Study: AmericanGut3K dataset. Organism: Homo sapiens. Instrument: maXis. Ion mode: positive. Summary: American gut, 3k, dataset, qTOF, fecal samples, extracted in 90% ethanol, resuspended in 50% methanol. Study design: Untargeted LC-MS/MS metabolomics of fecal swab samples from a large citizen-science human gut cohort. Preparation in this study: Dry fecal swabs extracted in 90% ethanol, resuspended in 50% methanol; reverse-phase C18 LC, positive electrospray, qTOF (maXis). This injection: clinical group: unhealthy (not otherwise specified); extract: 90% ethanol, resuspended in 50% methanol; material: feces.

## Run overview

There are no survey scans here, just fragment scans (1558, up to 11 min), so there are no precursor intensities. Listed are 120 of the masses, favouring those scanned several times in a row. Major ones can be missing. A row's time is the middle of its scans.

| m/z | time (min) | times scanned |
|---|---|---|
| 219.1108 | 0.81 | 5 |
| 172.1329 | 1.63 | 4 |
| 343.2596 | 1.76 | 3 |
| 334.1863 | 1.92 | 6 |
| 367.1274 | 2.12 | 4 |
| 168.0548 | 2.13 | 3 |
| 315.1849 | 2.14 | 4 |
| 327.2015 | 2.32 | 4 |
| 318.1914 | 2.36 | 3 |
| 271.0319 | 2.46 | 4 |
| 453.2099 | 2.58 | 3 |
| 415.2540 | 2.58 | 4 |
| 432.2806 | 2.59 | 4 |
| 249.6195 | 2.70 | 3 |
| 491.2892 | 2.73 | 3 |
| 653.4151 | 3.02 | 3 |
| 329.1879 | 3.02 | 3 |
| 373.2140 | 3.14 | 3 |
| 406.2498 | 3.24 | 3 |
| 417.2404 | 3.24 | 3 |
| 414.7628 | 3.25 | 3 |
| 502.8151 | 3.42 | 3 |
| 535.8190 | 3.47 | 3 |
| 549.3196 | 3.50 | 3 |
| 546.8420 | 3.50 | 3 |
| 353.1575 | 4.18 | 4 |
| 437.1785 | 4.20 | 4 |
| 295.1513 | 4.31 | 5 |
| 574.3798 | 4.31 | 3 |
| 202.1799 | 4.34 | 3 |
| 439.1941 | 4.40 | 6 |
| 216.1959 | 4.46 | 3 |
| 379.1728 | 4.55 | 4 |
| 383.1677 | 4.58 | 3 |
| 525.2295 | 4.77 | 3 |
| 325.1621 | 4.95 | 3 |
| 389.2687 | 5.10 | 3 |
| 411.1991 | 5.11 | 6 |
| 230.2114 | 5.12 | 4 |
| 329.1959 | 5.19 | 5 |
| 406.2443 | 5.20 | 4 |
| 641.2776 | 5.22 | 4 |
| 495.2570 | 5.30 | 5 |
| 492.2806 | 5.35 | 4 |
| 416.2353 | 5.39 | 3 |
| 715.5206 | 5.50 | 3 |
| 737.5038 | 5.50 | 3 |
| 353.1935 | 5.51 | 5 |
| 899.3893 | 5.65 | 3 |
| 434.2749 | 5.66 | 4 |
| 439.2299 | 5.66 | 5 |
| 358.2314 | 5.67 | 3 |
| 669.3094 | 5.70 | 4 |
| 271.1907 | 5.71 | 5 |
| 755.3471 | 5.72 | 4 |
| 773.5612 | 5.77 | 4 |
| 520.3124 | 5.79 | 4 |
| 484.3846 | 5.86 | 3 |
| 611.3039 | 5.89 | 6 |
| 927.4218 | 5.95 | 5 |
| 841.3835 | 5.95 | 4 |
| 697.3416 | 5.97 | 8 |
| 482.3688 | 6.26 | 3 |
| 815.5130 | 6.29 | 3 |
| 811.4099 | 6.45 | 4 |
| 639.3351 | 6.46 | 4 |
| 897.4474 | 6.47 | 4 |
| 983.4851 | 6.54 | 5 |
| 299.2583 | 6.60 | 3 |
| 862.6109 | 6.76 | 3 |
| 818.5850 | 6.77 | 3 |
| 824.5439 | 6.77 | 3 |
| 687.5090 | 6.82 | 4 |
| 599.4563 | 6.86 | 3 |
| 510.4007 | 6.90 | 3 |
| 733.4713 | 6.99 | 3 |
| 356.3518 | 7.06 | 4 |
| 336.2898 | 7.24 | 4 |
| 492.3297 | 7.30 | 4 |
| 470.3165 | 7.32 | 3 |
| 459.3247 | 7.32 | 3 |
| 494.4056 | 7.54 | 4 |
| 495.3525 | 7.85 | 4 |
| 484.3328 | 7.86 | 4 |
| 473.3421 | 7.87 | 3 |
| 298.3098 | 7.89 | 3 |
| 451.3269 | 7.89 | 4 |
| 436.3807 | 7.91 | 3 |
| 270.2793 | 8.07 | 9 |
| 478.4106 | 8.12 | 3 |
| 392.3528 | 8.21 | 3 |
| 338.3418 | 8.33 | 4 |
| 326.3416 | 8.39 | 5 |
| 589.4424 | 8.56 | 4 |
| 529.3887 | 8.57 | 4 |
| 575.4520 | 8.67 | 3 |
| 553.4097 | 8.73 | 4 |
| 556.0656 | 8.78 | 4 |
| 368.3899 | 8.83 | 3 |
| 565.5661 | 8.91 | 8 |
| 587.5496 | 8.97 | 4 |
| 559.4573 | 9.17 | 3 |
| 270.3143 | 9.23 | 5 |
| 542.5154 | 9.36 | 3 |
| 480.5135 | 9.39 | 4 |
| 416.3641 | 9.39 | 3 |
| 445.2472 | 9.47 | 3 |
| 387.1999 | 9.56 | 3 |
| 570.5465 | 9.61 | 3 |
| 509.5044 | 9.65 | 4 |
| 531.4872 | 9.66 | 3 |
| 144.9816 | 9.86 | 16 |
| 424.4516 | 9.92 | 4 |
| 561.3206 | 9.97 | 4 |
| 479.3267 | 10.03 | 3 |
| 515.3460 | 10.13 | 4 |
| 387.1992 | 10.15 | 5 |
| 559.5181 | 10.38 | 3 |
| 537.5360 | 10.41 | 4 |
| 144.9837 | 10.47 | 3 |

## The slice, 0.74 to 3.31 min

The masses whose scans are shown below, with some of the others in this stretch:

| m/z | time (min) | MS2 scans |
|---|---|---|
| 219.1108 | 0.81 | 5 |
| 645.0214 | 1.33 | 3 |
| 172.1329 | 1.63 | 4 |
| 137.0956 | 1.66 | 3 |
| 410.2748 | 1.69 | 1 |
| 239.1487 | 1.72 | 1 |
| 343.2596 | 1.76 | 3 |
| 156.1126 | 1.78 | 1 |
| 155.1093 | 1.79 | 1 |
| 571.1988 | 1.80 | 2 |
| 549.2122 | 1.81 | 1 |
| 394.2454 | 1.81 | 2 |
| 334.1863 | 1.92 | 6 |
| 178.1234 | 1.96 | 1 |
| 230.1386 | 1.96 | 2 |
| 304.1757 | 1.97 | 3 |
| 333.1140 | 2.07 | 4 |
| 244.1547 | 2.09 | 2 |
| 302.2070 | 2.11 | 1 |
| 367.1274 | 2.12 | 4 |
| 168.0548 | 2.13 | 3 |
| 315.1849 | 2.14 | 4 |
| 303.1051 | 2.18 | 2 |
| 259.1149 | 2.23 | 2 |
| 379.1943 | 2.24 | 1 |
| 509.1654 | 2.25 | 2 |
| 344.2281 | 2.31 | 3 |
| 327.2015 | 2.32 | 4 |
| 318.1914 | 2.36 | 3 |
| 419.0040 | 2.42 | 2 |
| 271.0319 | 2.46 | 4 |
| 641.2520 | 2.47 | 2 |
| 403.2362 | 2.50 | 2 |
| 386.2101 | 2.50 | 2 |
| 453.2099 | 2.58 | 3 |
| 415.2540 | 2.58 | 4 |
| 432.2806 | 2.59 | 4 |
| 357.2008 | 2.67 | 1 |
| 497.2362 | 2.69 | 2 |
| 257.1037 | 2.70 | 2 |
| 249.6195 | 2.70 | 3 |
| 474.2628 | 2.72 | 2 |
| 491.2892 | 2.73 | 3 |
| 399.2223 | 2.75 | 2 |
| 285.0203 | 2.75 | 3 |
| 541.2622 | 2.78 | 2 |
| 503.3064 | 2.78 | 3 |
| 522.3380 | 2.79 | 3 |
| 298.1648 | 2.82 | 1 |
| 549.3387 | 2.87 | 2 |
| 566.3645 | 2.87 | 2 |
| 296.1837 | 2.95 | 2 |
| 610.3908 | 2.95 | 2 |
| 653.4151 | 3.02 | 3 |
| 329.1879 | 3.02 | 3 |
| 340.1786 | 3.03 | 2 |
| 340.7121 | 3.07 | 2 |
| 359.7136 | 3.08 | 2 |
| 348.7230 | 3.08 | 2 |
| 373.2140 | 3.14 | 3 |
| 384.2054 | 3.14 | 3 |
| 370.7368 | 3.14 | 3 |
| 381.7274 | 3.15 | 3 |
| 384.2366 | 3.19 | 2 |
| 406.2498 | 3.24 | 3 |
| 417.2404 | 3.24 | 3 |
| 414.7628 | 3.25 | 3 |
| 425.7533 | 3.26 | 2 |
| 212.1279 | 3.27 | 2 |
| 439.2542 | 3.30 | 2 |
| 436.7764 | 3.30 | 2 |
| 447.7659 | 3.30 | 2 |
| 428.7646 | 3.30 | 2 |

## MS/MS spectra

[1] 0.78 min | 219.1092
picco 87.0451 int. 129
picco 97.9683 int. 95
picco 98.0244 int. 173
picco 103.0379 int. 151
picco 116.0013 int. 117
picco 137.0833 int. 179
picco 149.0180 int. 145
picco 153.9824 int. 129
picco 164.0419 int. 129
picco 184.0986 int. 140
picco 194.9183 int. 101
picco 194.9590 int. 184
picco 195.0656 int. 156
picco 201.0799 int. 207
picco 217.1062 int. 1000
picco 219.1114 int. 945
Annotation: Low-mass fragments fit 98.0244 C4H4NO2+.

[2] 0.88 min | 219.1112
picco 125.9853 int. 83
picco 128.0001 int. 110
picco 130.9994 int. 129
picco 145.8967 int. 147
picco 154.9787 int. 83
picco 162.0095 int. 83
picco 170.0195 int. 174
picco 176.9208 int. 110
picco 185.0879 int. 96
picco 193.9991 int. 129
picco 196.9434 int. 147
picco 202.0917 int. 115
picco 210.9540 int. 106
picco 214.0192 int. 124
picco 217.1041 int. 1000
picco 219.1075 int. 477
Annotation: Tentative composition C12H15N2O2+. A better scan would help confirm this.

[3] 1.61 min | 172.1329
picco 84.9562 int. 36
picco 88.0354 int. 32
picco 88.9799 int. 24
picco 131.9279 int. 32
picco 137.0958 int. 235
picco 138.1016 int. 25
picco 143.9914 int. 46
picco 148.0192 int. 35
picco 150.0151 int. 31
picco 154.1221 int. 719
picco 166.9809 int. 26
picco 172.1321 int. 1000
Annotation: Likely gabapentin, NCC1(CC(=O)O)CCCCC1 (C9H17NO2, [M+H]+). Likely class: Carboxylic acids and derivatives. A better scan would help confirm this.
Peak formulas, by exact mass: 172.1321: C9H18NO2+ (precursor); 154.1221: C9H16NO+ (loss of H2O); 137.0958: C9H13O+ (loss of H2O + NH3)
Candidates for C9H17NO2 [M+H]+, with the chance of each: gabapentin, NCC1(CC(=O)O)CCCCC1: 82%; none of these: 18%

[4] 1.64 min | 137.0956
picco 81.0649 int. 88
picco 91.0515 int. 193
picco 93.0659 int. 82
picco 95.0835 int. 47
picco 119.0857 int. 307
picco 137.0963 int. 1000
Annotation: Ion formula C9H13O+; adduct and structure open. Possibly formed in the source.

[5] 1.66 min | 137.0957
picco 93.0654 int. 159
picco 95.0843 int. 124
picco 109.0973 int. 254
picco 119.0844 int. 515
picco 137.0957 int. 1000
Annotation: Ion formula C9H13O+; adduct and structure open. A better scan would help confirm this.

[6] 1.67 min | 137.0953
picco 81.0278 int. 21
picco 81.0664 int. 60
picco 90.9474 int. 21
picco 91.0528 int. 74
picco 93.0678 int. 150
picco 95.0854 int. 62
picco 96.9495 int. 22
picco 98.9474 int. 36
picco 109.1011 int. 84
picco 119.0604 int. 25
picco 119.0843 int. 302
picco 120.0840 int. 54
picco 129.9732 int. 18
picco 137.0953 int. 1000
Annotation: Ion formula C9H13O+; adduct and structure open. A better scan would help confirm this.
Peak formulas, by exact mass: 137.0953: C9H13O+ (precursor); 119.0843: C9H11+ (loss of H2O); 109.1011: C8H13+ (loss of CO); 95.0854: C7H11+ (loss of C2H2O)
Candidates for C9H12O [M+H]+, with the chance of each: 3-phenyl-1-propanol, OCCCc1ccccc1: 5%; nona-2,4,7-trienal, CC=CCC=CC=CC=O: 5%; 2,3,3a,4,7,7a-hexahydroinden-1-one, O=C1CCC2CC=CCC12: 3%; CC(CO)c1ccccc1: 3%; none of these: 84%

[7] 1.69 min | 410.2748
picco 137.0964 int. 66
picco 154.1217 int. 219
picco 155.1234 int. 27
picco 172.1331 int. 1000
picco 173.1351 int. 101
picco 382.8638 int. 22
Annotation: Tentative formulas, best first: C19H40NO8+ 0.57; C23H40NO3S+ 0.09. Assuming C19H40NO8+: fragments: 172.1331 C9H18NO2+, 154.1217 C9H16NO+, 137.0964 C9H13O+.

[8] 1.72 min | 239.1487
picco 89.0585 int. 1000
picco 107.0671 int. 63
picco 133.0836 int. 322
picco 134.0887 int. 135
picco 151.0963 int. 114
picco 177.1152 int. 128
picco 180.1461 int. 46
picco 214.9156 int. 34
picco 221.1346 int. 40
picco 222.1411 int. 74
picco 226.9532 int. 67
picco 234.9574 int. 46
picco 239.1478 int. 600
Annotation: [M+H]+ of C10H22O6; best candidate, uncertain: pentaethylene glycol, OCCOCCOCCOCCOCCO.

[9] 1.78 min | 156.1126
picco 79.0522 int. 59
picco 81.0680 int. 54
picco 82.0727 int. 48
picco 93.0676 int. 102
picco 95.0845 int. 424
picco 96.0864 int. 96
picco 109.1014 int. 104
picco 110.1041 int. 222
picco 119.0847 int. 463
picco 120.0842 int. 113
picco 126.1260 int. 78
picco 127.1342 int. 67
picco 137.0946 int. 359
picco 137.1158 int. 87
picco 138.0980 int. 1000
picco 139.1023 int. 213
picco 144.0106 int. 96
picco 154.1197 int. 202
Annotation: Low-mass fragments fit 95.0845 C7H11+.

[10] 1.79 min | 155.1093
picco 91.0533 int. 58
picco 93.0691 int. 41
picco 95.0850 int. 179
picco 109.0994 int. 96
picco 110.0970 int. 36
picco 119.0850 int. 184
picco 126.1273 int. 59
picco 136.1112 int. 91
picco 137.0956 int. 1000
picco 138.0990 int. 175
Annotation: Not annotated.

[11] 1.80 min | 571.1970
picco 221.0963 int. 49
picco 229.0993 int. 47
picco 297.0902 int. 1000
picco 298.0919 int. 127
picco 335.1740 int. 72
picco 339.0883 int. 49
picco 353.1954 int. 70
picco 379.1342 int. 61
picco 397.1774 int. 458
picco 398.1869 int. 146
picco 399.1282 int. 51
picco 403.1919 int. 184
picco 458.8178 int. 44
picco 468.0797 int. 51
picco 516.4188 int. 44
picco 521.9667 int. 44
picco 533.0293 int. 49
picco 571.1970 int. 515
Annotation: Tentative composition C26H31N6O7S+.

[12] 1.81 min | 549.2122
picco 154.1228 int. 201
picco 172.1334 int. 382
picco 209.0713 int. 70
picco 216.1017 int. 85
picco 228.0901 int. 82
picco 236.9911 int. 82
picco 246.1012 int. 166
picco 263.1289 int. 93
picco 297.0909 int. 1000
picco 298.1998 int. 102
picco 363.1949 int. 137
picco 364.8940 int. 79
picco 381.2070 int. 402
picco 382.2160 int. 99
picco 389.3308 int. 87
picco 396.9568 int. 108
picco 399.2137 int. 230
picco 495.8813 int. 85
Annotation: Low-mass fragments fit 172.1334 C9H18NO2+, 154.1228 C9H16NO+.

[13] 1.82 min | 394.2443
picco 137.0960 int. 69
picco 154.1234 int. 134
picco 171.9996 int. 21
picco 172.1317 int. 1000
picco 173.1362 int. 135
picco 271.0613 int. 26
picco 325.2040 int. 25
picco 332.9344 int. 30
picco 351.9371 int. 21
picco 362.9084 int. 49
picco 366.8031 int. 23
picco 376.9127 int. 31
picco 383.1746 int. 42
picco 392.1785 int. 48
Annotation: Low-mass fragments fit 137.0960 C9H13O+. Tentative formulas, best first: C18H36NO8+ 0.11.

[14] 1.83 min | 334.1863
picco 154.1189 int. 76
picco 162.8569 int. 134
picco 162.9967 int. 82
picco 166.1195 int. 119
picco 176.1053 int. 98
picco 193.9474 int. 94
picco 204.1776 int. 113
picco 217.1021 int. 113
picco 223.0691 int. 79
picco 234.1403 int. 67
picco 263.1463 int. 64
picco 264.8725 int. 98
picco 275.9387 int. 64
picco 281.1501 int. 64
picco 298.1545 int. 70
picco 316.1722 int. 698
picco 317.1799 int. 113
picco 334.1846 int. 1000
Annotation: Tentative composition C15H28NO7+. A better scan would help confirm this.

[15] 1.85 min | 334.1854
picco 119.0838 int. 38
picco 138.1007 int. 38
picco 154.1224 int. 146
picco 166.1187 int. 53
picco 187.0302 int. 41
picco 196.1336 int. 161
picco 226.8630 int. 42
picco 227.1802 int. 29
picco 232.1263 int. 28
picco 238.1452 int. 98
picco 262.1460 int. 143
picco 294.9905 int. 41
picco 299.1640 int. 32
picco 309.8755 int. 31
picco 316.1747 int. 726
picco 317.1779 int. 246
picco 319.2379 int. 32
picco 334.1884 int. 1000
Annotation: Mass differences fit H2O to 316.1747, C6H12O6 to 154.1224.

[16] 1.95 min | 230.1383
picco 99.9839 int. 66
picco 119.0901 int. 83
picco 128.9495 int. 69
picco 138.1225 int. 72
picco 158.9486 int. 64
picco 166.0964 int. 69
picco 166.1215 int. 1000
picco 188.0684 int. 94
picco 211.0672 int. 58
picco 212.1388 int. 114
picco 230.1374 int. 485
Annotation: Tentative composition C11H20NO4+.
Peak formulas, by exact mass: 230.1374: C11H20NO4+ (precursor); 166.1215: C10H16NO+ (loss of CH2O2 + H2O)
Candidates for C11H19NO4 [M+H]+, with the chance of each: 4-(4-hydroxypiperidin-4-yl)oxane-4-carboxylic acid, O=C(O)C1(C2(O)CCNCC2)CCOCC1: 7%; CCC(C(=O)O)N1CC(CC(C)O)CC1=O: 3%; none of these: 90%

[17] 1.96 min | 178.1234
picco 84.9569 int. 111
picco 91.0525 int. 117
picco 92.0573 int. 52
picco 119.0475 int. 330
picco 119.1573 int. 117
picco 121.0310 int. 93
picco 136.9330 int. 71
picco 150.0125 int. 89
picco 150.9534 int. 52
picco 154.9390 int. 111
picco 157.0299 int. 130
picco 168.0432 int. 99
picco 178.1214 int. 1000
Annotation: Ion formula C11H16NO+; adduct and structure open. A better scan would help confirm this.

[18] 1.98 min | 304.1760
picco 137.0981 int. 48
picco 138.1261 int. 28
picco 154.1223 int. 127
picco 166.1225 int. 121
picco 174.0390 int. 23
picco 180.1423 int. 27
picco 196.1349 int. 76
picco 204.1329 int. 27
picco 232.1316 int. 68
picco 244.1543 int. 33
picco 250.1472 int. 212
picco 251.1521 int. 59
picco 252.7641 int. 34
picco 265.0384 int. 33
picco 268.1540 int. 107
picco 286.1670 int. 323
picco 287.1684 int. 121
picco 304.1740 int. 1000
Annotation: Tentative composition C14H26NO6+. A better scan would help confirm this.

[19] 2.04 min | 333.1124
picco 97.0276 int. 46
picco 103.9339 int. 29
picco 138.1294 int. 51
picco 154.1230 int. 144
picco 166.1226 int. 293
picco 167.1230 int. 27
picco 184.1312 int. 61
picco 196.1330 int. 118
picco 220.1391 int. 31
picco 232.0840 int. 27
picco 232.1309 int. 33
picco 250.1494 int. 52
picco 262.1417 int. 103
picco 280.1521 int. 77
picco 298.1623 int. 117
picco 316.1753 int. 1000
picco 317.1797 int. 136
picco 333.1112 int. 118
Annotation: Low-mass fragments fit 166.1226 C10H16NO+, 154.1230 C9H16NO+.

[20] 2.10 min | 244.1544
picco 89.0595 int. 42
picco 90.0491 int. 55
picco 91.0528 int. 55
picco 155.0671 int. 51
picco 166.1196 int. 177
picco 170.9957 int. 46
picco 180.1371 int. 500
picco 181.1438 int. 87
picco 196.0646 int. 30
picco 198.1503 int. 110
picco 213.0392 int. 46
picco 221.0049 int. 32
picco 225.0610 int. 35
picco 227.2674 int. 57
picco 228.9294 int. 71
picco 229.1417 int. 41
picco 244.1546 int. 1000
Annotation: Tentative composition C12H22NO4+.

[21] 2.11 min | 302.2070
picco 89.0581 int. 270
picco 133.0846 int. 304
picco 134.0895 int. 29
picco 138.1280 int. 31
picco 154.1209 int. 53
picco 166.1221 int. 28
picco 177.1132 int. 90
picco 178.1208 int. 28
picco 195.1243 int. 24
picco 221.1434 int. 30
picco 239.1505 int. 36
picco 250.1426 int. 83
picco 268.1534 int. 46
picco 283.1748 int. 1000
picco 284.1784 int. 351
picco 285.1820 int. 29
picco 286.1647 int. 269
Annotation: Probably not a sample metabolite as such: magnesium adduct ion, MgC16H31O2Na+.

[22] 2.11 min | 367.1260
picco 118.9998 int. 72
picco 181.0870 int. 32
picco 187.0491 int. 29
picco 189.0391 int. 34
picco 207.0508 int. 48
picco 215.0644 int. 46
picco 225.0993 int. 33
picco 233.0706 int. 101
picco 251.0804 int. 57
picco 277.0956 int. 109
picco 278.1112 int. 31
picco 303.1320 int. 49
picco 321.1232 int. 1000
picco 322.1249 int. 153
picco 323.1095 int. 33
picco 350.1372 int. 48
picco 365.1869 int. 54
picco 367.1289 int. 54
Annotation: Tentative composition C20H19N2O5+. A better scan would help confirm this.
Peak formulas, by exact mass: 367.1289: C20H19N2O5+ (precursor); 321.1232: C19H17N2O3+ (loss of CH2O2); 277.0956: C17H13N2O2+ (loss of C3H6O3); 251.0804: C15H11N2O2+; 233.0706: C15H9N2O+

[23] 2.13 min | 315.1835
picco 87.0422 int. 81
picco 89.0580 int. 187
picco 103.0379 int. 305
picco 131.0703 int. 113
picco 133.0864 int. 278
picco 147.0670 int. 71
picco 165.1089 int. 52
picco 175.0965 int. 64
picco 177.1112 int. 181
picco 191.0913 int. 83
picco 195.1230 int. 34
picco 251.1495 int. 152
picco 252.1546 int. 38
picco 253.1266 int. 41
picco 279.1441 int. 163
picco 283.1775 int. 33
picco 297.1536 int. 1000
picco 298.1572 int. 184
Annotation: Probably not a sample metabolite as such: magnesium adduct ion, MgC15H31O3S+.

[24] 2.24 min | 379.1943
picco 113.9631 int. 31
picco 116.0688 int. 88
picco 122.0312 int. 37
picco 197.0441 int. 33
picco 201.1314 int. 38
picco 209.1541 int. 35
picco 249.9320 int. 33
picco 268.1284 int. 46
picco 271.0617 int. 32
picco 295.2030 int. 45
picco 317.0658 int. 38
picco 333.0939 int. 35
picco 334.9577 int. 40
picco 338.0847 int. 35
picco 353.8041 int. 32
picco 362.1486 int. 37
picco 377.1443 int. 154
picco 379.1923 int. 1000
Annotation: Tentative composition C16H28N4NaO5+. Another ion of the same compound would help confirm this.

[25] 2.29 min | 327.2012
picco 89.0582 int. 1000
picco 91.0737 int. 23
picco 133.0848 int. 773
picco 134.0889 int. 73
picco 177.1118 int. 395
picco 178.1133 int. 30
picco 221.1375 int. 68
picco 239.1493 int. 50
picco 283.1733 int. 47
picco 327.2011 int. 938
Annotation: Ion formula C14H31O8+; adduct and structure open. Likely class: Organooxygen compounds.
Peak formulas, by exact mass: 327.2011: C14H31O8+ (precursor); 283.1733: C12H27O7+ (loss of C2H4O); 239.1493: C10H23O6+ (loss of C4H8O2); 221.1375: C10H21O5+; 177.1118: C8H17O4+; 133.0848: C6H13O3+

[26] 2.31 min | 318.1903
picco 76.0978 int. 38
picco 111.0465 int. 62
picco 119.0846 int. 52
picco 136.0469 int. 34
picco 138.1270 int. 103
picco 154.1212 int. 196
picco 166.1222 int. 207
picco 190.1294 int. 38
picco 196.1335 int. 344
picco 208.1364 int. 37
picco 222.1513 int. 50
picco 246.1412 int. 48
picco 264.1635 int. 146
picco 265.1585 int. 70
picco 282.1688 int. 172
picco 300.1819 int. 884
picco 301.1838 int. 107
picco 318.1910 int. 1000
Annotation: A weak lead: CAR 8:1;O2, C15H27NO6, [M+H]+. A better scan would help confirm this.
Peak formulas, by exact mass: 318.1910: C15H28NO6+ (precursor); 300.1819: C15H26NO5+ (loss of H2O); 282.1688: C15H24NO4+ (loss of 2 H2O); 196.1335: C11H18NO2+; 166.1222: C10H16NO+; 138.1270: C9H16N+; 119.0846: C9H11+

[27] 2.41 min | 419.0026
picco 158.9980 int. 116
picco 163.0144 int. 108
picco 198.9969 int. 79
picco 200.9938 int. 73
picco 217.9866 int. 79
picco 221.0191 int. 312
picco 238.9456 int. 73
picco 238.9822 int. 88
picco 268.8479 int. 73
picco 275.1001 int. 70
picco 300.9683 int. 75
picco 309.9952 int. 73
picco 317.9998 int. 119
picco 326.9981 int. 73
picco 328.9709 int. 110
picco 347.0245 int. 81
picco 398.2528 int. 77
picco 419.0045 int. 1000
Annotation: [M+Na]+ of C12H19Cl3O8; a weak lead is Sucralose, OCC1OC(OC2(CCl)OC(CCl)C(O)C2O)C(O)C(O)C1Cl or something close to it.

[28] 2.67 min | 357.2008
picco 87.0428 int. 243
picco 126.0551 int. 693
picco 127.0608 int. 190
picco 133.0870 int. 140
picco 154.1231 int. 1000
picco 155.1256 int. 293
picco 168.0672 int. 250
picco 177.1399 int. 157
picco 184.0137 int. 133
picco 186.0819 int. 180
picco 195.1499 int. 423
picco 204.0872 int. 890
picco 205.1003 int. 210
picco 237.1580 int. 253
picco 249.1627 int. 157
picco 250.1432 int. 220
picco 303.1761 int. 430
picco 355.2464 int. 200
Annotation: Low-mass fragments fit 154.1231 C9H16NO+, 126.0551 C6H8NO2+.

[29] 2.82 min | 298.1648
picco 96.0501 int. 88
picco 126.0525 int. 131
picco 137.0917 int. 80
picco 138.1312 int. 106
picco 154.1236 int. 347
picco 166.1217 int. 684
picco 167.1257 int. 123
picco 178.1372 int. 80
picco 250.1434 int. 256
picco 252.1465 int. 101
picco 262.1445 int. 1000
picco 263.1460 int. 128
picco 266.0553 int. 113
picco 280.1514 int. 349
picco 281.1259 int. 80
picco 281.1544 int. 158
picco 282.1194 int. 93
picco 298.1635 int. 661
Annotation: Mass differences fit 2 H2O to 262.1445, C5H8O4 to 166.1217.

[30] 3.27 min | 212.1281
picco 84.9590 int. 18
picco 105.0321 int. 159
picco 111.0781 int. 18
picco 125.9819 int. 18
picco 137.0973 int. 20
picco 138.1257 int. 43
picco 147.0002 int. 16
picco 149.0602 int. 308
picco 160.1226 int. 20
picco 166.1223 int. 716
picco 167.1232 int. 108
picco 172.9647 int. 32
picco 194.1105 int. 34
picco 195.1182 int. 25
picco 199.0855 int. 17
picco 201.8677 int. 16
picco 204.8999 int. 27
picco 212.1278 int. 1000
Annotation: Likely formula C11H17NO3 ([M+H]+, ion C11H18NO3+). Likely class: Carboxylic acids and derivatives. A better scan would help confirm this.
Peak formulas, by exact mass: 212.1278: C11H18NO3+ (precursor); 166.1223: C10H16NO+ (loss of CH2O2); 149.0602: C9H9O2+

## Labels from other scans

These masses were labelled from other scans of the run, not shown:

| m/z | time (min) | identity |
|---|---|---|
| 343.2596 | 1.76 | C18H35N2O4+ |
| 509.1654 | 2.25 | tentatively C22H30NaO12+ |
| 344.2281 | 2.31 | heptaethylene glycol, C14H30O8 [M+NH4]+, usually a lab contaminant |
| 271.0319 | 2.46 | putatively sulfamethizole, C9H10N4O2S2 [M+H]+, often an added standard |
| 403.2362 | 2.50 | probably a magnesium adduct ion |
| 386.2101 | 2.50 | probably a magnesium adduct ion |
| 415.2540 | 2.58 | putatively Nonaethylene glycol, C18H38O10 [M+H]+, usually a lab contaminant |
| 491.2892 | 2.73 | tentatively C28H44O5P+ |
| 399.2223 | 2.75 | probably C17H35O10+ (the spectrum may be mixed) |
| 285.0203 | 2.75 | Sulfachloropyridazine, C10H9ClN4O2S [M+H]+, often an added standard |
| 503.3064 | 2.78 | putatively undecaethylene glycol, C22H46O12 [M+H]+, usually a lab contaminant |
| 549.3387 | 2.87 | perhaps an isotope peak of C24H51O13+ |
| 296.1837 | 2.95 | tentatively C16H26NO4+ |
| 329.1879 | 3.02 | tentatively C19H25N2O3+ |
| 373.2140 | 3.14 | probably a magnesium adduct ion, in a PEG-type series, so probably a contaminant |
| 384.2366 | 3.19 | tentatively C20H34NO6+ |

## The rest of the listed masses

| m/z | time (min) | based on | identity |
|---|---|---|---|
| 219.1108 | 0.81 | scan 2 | tentatively C12H15N2O2+ |
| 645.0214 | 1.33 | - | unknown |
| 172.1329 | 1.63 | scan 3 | likely gabapentin, C9H17NO2 [M+H]+ |
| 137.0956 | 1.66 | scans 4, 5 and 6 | probably C9H13O+ |
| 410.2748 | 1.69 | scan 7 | unknown |
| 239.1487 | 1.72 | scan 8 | tentatively pentaethylene glycol, C10H22O6 [M+H]+, usually a lab contaminant |
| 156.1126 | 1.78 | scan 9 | unknown |
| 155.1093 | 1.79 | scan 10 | unknown |
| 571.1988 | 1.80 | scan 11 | tentatively C26H31N6O7S+ |
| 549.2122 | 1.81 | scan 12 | unknown |
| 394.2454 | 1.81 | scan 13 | unknown |
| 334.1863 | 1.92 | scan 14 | tentatively C15H28NO7+ |
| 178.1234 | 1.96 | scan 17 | probably C11H16NO+ |
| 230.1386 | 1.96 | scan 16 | tentatively C11H20NO4+ |
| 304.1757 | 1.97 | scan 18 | tentatively C14H26NO6+ |
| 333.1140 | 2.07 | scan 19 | unknown |
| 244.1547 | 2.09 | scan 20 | tentatively C12H22NO4+ |
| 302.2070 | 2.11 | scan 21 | probably a magnesium adduct ion |
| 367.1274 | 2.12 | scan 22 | tentatively C20H19N2O5+ |
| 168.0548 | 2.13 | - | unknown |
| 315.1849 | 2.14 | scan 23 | probably a magnesium adduct ion |
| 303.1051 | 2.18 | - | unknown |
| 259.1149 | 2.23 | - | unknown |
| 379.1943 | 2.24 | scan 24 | tentatively C16H28N4NaO5+ |
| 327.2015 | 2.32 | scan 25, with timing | probably [M+H]+ of the molecule that gives 344.2281 (heptaethylene glycol), usually a lab contaminant |
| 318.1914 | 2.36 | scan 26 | tentatively CAR 8:1;O2, C15H27NO6 [M+H]+ |
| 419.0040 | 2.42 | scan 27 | tentatively Sucralose or an isomer, C12H19Cl3O8 [M+Na]+ |
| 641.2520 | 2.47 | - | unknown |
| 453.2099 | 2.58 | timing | probably [M+K]+ of the molecule that gives 415.2540 (putatively Nonaethylene glycol), usually a lab contaminant |
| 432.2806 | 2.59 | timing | probably [M+NH4]+ of the molecule that gives 415.2540 (putatively Nonaethylene glycol), usually a lab contaminant |
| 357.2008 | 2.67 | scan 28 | unknown |
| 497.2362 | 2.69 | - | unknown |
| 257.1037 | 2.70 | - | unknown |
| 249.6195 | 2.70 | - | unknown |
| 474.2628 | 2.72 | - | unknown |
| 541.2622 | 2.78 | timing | probably [M+K]+ of the molecule that gives 503.3064 (putatively undecaethylene glycol), usually a lab contaminant |
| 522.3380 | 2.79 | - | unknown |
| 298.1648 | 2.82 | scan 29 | unknown |
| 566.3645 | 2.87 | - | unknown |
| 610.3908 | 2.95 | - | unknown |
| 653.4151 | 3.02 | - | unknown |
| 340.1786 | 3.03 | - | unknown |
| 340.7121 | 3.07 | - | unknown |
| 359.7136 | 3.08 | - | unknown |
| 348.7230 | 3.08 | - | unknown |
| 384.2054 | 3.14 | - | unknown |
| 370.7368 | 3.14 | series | likely an ethoxylated polymer, in a series with steps of C2H4O |
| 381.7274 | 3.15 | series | likely an ethoxylated polymer, in a series with steps of C2H4O |
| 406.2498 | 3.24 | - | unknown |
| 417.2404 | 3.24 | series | likely an ethoxylated polymer, in a series with steps of C2H4O |
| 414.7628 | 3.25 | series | likely an ethoxylated polymer, in a series with steps of C2H4O |
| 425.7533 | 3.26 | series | likely an ethoxylated polymer, in a series with steps of C2H4O |
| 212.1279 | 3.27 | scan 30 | probably C11H17NO3 [M+H]+ |
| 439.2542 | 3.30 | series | likely an ethoxylated polymer, in a series with steps of C2H4O |
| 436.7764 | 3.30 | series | likely an ethoxylated polymer, in a series with steps of C2H4O |
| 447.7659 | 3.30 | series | likely an ethoxylated polymer, in a series with steps of C2H4O |
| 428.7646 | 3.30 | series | likely an ethoxylated polymer, in a series with steps of C2H4O |

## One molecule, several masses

- At 2.31 min, 2 masses probably come from one molecule, heptaethylene glycol (C14H30O8), usually a lab contaminant: 344.2281 [M+NH4]+ and 327.2015 [M+H]+.
- At 2.58 min, 3 masses probably come from one molecule, putatively Nonaethylene glycol (C18H38O10), usually a lab contaminant: 415.2540 [M+H]+, 432.2806 [M+NH4]+ and 453.2099 [M+K]+.
- At 2.78 min, 2 masses probably come from one molecule, putatively undecaethylene glycol (C22H46O12), usually a lab contaminant: 503.3064 [M+H]+ and 541.2622 [M+K]+.